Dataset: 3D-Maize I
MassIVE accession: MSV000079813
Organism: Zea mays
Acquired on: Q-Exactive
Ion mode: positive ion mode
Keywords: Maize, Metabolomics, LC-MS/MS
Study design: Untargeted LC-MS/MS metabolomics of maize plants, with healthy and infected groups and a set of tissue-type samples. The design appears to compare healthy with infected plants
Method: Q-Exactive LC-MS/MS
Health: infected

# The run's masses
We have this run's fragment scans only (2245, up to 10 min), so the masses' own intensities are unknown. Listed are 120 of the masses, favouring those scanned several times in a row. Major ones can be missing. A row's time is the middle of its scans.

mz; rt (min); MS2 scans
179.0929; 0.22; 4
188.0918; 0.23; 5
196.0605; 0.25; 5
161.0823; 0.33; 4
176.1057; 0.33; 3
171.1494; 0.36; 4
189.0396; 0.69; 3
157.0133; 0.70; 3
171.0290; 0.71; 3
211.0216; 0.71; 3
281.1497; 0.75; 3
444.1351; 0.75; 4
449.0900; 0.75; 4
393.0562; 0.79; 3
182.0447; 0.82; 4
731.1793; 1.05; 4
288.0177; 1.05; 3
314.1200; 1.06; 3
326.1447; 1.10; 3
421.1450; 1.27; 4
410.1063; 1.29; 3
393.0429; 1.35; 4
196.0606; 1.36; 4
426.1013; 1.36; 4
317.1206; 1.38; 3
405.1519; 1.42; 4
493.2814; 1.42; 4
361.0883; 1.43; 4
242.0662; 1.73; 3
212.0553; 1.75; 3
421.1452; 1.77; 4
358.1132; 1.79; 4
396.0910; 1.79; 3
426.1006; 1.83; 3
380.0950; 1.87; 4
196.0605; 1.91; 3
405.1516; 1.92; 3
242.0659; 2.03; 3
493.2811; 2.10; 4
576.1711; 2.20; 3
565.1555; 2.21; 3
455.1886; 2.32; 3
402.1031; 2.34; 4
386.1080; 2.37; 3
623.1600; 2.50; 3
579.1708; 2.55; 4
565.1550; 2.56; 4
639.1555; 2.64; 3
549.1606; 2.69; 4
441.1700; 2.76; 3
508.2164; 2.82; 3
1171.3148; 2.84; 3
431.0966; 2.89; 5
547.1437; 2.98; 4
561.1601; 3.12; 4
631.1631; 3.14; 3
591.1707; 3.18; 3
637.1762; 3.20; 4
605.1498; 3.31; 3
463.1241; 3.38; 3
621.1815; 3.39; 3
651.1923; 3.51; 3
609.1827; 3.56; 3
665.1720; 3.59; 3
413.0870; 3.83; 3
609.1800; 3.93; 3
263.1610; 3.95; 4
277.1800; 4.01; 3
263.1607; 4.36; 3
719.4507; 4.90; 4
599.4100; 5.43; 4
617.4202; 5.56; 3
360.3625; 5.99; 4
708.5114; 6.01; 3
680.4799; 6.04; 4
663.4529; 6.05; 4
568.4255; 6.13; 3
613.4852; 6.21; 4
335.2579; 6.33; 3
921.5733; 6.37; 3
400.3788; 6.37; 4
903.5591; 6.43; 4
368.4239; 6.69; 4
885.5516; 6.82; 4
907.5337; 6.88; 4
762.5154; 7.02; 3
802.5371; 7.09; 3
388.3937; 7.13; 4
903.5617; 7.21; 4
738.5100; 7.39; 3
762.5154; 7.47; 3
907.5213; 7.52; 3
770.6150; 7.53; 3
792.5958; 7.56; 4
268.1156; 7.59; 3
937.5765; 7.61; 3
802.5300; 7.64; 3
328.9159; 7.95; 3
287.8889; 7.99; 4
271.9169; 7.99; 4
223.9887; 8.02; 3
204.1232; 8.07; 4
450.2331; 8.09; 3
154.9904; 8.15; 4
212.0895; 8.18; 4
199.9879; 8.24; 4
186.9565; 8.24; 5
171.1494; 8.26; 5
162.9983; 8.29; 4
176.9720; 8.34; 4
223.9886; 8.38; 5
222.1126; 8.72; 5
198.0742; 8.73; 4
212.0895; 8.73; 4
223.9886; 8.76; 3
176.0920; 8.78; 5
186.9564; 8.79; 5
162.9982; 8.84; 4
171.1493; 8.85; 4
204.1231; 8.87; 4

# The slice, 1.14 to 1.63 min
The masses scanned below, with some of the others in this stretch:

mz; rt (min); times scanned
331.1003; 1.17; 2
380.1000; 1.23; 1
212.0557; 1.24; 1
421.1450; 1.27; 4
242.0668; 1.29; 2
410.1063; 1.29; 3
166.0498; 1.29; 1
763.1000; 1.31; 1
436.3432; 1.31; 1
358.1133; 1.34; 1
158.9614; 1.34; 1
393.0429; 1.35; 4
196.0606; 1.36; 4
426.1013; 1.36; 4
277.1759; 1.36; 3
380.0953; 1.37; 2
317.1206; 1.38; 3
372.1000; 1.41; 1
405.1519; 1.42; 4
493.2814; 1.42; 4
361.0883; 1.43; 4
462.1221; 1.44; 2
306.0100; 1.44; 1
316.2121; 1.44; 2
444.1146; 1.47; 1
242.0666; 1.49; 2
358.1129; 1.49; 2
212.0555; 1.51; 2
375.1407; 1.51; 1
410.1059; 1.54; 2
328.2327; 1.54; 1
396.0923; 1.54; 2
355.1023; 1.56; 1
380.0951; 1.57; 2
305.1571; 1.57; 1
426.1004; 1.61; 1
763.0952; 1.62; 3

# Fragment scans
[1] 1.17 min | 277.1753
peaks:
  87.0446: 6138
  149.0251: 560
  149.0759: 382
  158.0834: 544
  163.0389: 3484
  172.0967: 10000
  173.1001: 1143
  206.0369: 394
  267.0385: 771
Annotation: Tentative composition C12H25N2O5+.
Peak formulas, by exact mass:
- m/z 172.0967 C8H14NO3+
- m/z 87.0446 C4H7O2+

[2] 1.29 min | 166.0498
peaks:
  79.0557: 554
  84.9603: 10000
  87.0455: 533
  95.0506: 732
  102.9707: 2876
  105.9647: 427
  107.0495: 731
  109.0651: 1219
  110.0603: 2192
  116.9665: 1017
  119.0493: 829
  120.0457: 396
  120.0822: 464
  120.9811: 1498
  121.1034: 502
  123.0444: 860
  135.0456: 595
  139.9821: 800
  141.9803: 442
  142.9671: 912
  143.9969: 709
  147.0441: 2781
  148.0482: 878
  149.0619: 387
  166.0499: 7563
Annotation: Ion formula C8H8NO3+; adduct and structure open. May be an in-source fragment. Some main peaks are unassigned, so the spectrum may be mixed.

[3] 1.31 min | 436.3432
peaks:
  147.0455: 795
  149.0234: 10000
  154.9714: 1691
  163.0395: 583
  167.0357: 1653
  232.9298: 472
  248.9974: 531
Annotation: Tentative composition C26H46NO4+.
Peak formulas, by exact mass:
- m/z 163.0395 C9H7O3+
- m/z 149.0234 C8H5O3+
Candidates for C26H42O4 [M+NH4]+, with the chance of each:
- Dinonyl phthalate, CCCCCCCCCOC(=O)c1ccccc1C(=O)OCCCCCCCCC (0.13)
- something else (0.87)

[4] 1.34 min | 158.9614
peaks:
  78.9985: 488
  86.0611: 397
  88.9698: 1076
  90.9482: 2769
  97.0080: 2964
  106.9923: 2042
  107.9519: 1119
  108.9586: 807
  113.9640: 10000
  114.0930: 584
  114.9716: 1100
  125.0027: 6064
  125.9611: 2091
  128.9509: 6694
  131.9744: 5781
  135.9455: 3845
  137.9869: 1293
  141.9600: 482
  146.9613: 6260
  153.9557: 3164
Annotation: Likely salt cluster ion.

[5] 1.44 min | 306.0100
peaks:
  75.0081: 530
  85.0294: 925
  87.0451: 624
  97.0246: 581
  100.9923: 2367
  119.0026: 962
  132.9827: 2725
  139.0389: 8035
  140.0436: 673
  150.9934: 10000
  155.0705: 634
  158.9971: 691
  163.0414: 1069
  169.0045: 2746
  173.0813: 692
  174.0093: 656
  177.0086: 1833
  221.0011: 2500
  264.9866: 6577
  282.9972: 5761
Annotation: Likely iron adduct ion: FeC6H15N2O7Na+.

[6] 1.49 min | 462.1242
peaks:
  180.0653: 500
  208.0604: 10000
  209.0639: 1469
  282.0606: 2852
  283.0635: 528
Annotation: Tentative composition C18H24NO13+.
Peak formulas, by exact mass:
- m/z 282.0606 C12H12NO7+
- m/z 208.0604 C10H10NO4+
- m/z 180.0653 C9H10NO3+

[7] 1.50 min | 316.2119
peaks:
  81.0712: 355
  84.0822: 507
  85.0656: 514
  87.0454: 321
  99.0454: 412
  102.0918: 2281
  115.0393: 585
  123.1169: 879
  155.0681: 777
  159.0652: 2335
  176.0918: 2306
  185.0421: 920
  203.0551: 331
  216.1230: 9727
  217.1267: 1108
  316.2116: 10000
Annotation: Tentatively COC(=O)CCC(=O)OCCN1C(C)(C)CC(O)CC1(C)C (C16H29NO5, [M+H]+).
Peak formulas, by exact mass:
- m/z 316.2116 C16H30NO5+ (precursor)
- m/z 216.1230 C10H18NO4+
- m/z 176.0918 C7H14NO4+
- m/z 159.0652 C7H11O4+
- m/z 123.1169 C9H15+
- m/z 115.0393 C5H7O3+
- m/z 102.0918 C5H12NO+
- m/z 85.0656 C5H9O+
Candidates for C16H29NO5 [M+H]+, with the chance of each:
- COC(=O)CCC(=O)OCCN1C(C)(C)CC(O)CC1(C)C (0.64)
- C=C(CC(=O)OC)OOCCN1C(C)(C)CC(O)CC1(C)C (0.06)
- COC(=O)CCC(=O)OCCN1C(C)(C)CCC(O)C1(C)C (0.03)
- something else (0.27)

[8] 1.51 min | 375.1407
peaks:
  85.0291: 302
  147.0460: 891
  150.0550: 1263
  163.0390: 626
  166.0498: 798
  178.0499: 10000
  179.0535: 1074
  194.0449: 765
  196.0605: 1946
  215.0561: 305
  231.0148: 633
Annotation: [M+NH4]+ of C15H19NO9; probably HMBOA + O-Hex, COc1ccc2c(c1)OC(OC1OC(CO)C(O)C(O)C1O)C(=O)N2 or a near isomer.
Peak formulas, by exact mass:
- m/z 231.0148 C8H7O8+
- m/z 196.0605 C9H10NO4+
- m/z 194.0449 C9H8NO4+
- m/z 178.0499 C9H8NO3+
- m/z 166.0498 C8H8NO3+
- m/z 163.0390 C9H7O3+
- m/z 150.0550 C8H8NO2+

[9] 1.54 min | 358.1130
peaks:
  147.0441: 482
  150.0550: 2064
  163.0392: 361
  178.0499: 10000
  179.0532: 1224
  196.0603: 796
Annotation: Elutes with scan 8, and the two masses fit one molecule, C15H19NO9, as [M+NH4]+ there and [M+H]+ here. [M+H]+ of C15H19NO9; probably HMBOA + O-Hex, COc1ccc2c(c1)OC(OC1OC(CO)C(O)C(O)C1O)C(=O)N2 or a near isomer.
Peak formulas, by exact mass:
- m/z 196.0603 C9H10NO4+
- m/z 178.0499 C9H8NO3+
- m/z 150.0550 C8H8NO2+
- m/z 147.0441 C9H7O2+

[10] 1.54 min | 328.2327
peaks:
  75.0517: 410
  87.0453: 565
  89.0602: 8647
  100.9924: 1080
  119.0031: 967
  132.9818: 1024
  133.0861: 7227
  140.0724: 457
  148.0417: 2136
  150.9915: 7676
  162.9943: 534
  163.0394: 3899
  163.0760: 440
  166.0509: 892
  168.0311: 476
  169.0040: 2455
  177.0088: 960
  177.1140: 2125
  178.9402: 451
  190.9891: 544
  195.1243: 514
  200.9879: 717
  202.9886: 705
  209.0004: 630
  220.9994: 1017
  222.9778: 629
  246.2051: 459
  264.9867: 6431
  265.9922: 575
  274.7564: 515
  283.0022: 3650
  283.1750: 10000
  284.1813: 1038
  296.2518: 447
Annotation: C14H34NO7+; most likely C14H30O7 as [M+NH4]+. No structure assigned.

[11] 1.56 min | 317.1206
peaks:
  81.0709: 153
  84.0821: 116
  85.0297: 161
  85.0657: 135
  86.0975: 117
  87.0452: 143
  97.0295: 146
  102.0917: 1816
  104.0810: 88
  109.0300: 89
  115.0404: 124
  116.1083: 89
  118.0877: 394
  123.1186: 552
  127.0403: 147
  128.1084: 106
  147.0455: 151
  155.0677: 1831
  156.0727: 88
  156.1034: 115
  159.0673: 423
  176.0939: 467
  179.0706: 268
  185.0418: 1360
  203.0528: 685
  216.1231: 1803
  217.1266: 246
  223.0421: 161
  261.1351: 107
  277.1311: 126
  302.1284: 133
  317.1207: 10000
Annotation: C12H22NaO8+; most likely C12H22O8 as [M+Na]+. No structure assigned.

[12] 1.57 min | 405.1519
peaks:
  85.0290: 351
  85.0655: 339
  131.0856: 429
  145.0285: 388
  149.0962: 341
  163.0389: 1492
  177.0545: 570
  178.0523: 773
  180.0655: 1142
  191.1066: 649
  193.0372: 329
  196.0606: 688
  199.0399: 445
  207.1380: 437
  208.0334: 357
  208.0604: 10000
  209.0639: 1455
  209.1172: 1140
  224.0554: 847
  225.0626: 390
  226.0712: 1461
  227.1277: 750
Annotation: Tentative composition C16H25N2O10+.
Peak formulas, by exact mass:
- m/z 227.1277 C12H19O4+
- m/z 226.0712 C10H12NO5+
- m/z 224.0554 C10H10NO5+
- m/z 209.1172 C12H17O3+
- m/z 208.0604 C10H10NO4+
- m/z 207.1380 C13H19O2+
- m/z 199.0399 C12H7O3+
- m/z 196.0606 C9H10NO4+
- m/z 191.1066 C12H15O2+
- m/z 180.0655 C9H10NO3+
- m/z 177.0545 C10H9O3+
- m/z 163.0389 C9H7O3+
- m/z 131.0856 C10H11+
Candidates for C16H21NO10 [M+NH4]+, with the chance of each:
- COc1ccc2c(c1OC)OC(OC1OC(CO)C(O)C(O)C1O)C(=O)N2 (0.38)
- CON1C(=O)C(OC2OC(CO)C(O)C(O)C2O)Oc2cc(CO)ccc21 (0.05)
- something else (0.57)

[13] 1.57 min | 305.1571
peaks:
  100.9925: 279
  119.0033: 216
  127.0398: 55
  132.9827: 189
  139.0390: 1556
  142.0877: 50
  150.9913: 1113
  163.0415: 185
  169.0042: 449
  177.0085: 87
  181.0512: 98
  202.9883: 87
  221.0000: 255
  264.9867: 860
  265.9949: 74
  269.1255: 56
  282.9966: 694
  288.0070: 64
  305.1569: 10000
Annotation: Ion formula C12H26NaO7+; adduct and structure open. This ion alone may not settle the call.

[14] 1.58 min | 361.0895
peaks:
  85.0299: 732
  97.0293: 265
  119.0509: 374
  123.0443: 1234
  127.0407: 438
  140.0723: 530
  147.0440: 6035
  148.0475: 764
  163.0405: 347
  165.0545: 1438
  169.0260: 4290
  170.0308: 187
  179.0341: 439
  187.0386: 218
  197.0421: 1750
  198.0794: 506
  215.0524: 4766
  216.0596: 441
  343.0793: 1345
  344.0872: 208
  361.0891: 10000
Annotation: Ion formula C16H18NaO8+; adduct and structure open. Class: Organooxygen compounds.
Peak formulas, by exact mass:
- m/z 361.0891 C16H18NaO8+ (precursor)
- m/z 343.0793 C16H16NaO7+ loss of H2O
- m/z 215.0524 C7H12NaO6+
- m/z 197.0421 C7H10NaO5+
- m/z 179.0341 C9H7O4+
- m/z 169.0260 C9H6NaO2+
- m/z 165.0545 C9H9O3+
- m/z 147.0440 C9H7O2+
- m/z 123.0443 C7H7O2+
- m/z 97.0293 C5H5O2+

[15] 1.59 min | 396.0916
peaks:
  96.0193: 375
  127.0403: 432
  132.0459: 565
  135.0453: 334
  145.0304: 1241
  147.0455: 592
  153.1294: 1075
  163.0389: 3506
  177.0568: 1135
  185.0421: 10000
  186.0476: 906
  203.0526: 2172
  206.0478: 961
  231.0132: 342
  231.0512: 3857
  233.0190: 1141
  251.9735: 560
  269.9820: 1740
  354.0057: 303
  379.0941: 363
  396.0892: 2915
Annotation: Tentative composition C15H19NNaO10+. This scan alone may not settle the call.
Peak formulas, by exact mass:
- m/z 396.0892 C15H19NNaO10+ (precursor)
- m/z 231.0512 C9H11O7+
- m/z 203.0526 C6H12NaO6+
- m/z 185.0421 C6H10NaO5+
- m/z 177.0568 C13H7N+•
- m/z 163.0389 C9H7O3+
Candidates for C15H19NO10 [M+Na]+, with the chance of each:
- DIMBOA + O-Hex, COc1ccc2c(c1)OC(OC1OC(CO)C(O)C(O)C1O)C(=O)N2O (0.39)
- something else (0.61)

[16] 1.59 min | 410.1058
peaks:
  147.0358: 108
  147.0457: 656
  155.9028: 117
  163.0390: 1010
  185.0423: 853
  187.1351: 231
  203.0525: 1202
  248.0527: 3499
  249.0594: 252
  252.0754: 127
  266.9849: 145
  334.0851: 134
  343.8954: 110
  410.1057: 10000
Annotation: Tentative composition C16H21NNaO10+. May be an in-source fragment.
Peak formulas, by exact mass:
- m/z 410.1057 C16H21NNaO10+ (precursor)
- m/z 249.0594 C7H14NaO8+
- m/z 248.0527 C10H11NNaO5+
- m/z 203.0525 C6H12NaO6+
- m/z 185.0423 C6H10NaO5+
- m/z 163.0390 C9H7O3+

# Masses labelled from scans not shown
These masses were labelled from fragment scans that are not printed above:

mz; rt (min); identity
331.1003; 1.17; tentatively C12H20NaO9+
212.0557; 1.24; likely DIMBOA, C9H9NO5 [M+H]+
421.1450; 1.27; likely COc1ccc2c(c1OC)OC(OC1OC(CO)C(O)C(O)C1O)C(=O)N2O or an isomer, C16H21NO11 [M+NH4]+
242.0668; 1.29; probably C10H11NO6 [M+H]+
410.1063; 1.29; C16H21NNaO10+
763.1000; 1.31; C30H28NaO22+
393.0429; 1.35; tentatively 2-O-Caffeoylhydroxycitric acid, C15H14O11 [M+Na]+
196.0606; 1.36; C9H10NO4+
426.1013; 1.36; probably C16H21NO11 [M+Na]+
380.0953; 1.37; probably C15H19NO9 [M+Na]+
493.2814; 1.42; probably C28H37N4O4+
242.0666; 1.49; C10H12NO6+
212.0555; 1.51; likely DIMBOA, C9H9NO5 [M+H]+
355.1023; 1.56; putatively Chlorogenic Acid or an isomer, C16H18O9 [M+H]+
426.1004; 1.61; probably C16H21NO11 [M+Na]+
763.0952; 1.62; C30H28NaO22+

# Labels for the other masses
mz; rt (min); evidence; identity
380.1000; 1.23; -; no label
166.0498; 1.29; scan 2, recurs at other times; probably C8H8NO3+ (the spectrum may be mixed) (perhaps background, or a peak's tail)
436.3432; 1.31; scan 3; tentatively C26H46NO4+
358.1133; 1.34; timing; probably [M+H]+ of the molecule that gives 380.0953 (C15H19NO9)
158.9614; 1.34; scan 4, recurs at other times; probably a salt cluster ion (perhaps background, or a peak's tail)
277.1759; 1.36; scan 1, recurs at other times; tentatively C12H25N2O5+ (perhaps background, or a peak's tail)
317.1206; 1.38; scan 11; probably C12H22O8 [M+Na]+
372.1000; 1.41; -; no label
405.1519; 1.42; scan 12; tentatively C16H25N2O10+
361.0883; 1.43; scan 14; C16H18NaO8+
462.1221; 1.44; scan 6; tentatively C18H24NO13+
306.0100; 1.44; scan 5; probably an iron adduct ion
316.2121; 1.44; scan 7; tentatively COC(=O)CCC(=O)OCCN1C(C)(C)CC(O)CC1(C)C, C16H29NO5 [M+H]+, usually a lab contaminant
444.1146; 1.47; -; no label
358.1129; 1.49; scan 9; likely HMBOA + O-Hex or an isomer, C15H19NO9 [M+H]+
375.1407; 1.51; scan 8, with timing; probably [M+NH4]+ of the molecule that gives 358.1129 (likely HMBOA + O-Hex or an isomer)
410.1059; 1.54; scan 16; tentatively C16H21NNaO10+
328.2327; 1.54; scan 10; probably C14H30O7 [M+NH4]+
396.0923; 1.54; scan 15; tentatively C15H19NNaO10+
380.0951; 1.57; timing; probably [M+Na]+ of the molecule that gives 358.1129 (likely HMBOA + O-Hex or an isomer)
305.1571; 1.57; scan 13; probably C12H26NaO7+

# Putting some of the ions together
- At 1.37 min, 2 masses probably come from one molecule, C15H19NO9: 380.0953 [M+Na]+ and 358.1133 [M+H]+.
- At 1.49 min, 3 masses probably come from one molecule, likely HMBOA + O-Hex or an isomer (C15H19NO9): 358.1129 [M+H]+, 380.0951 [M+Na]+ and 375.1407 [M+NH4]+.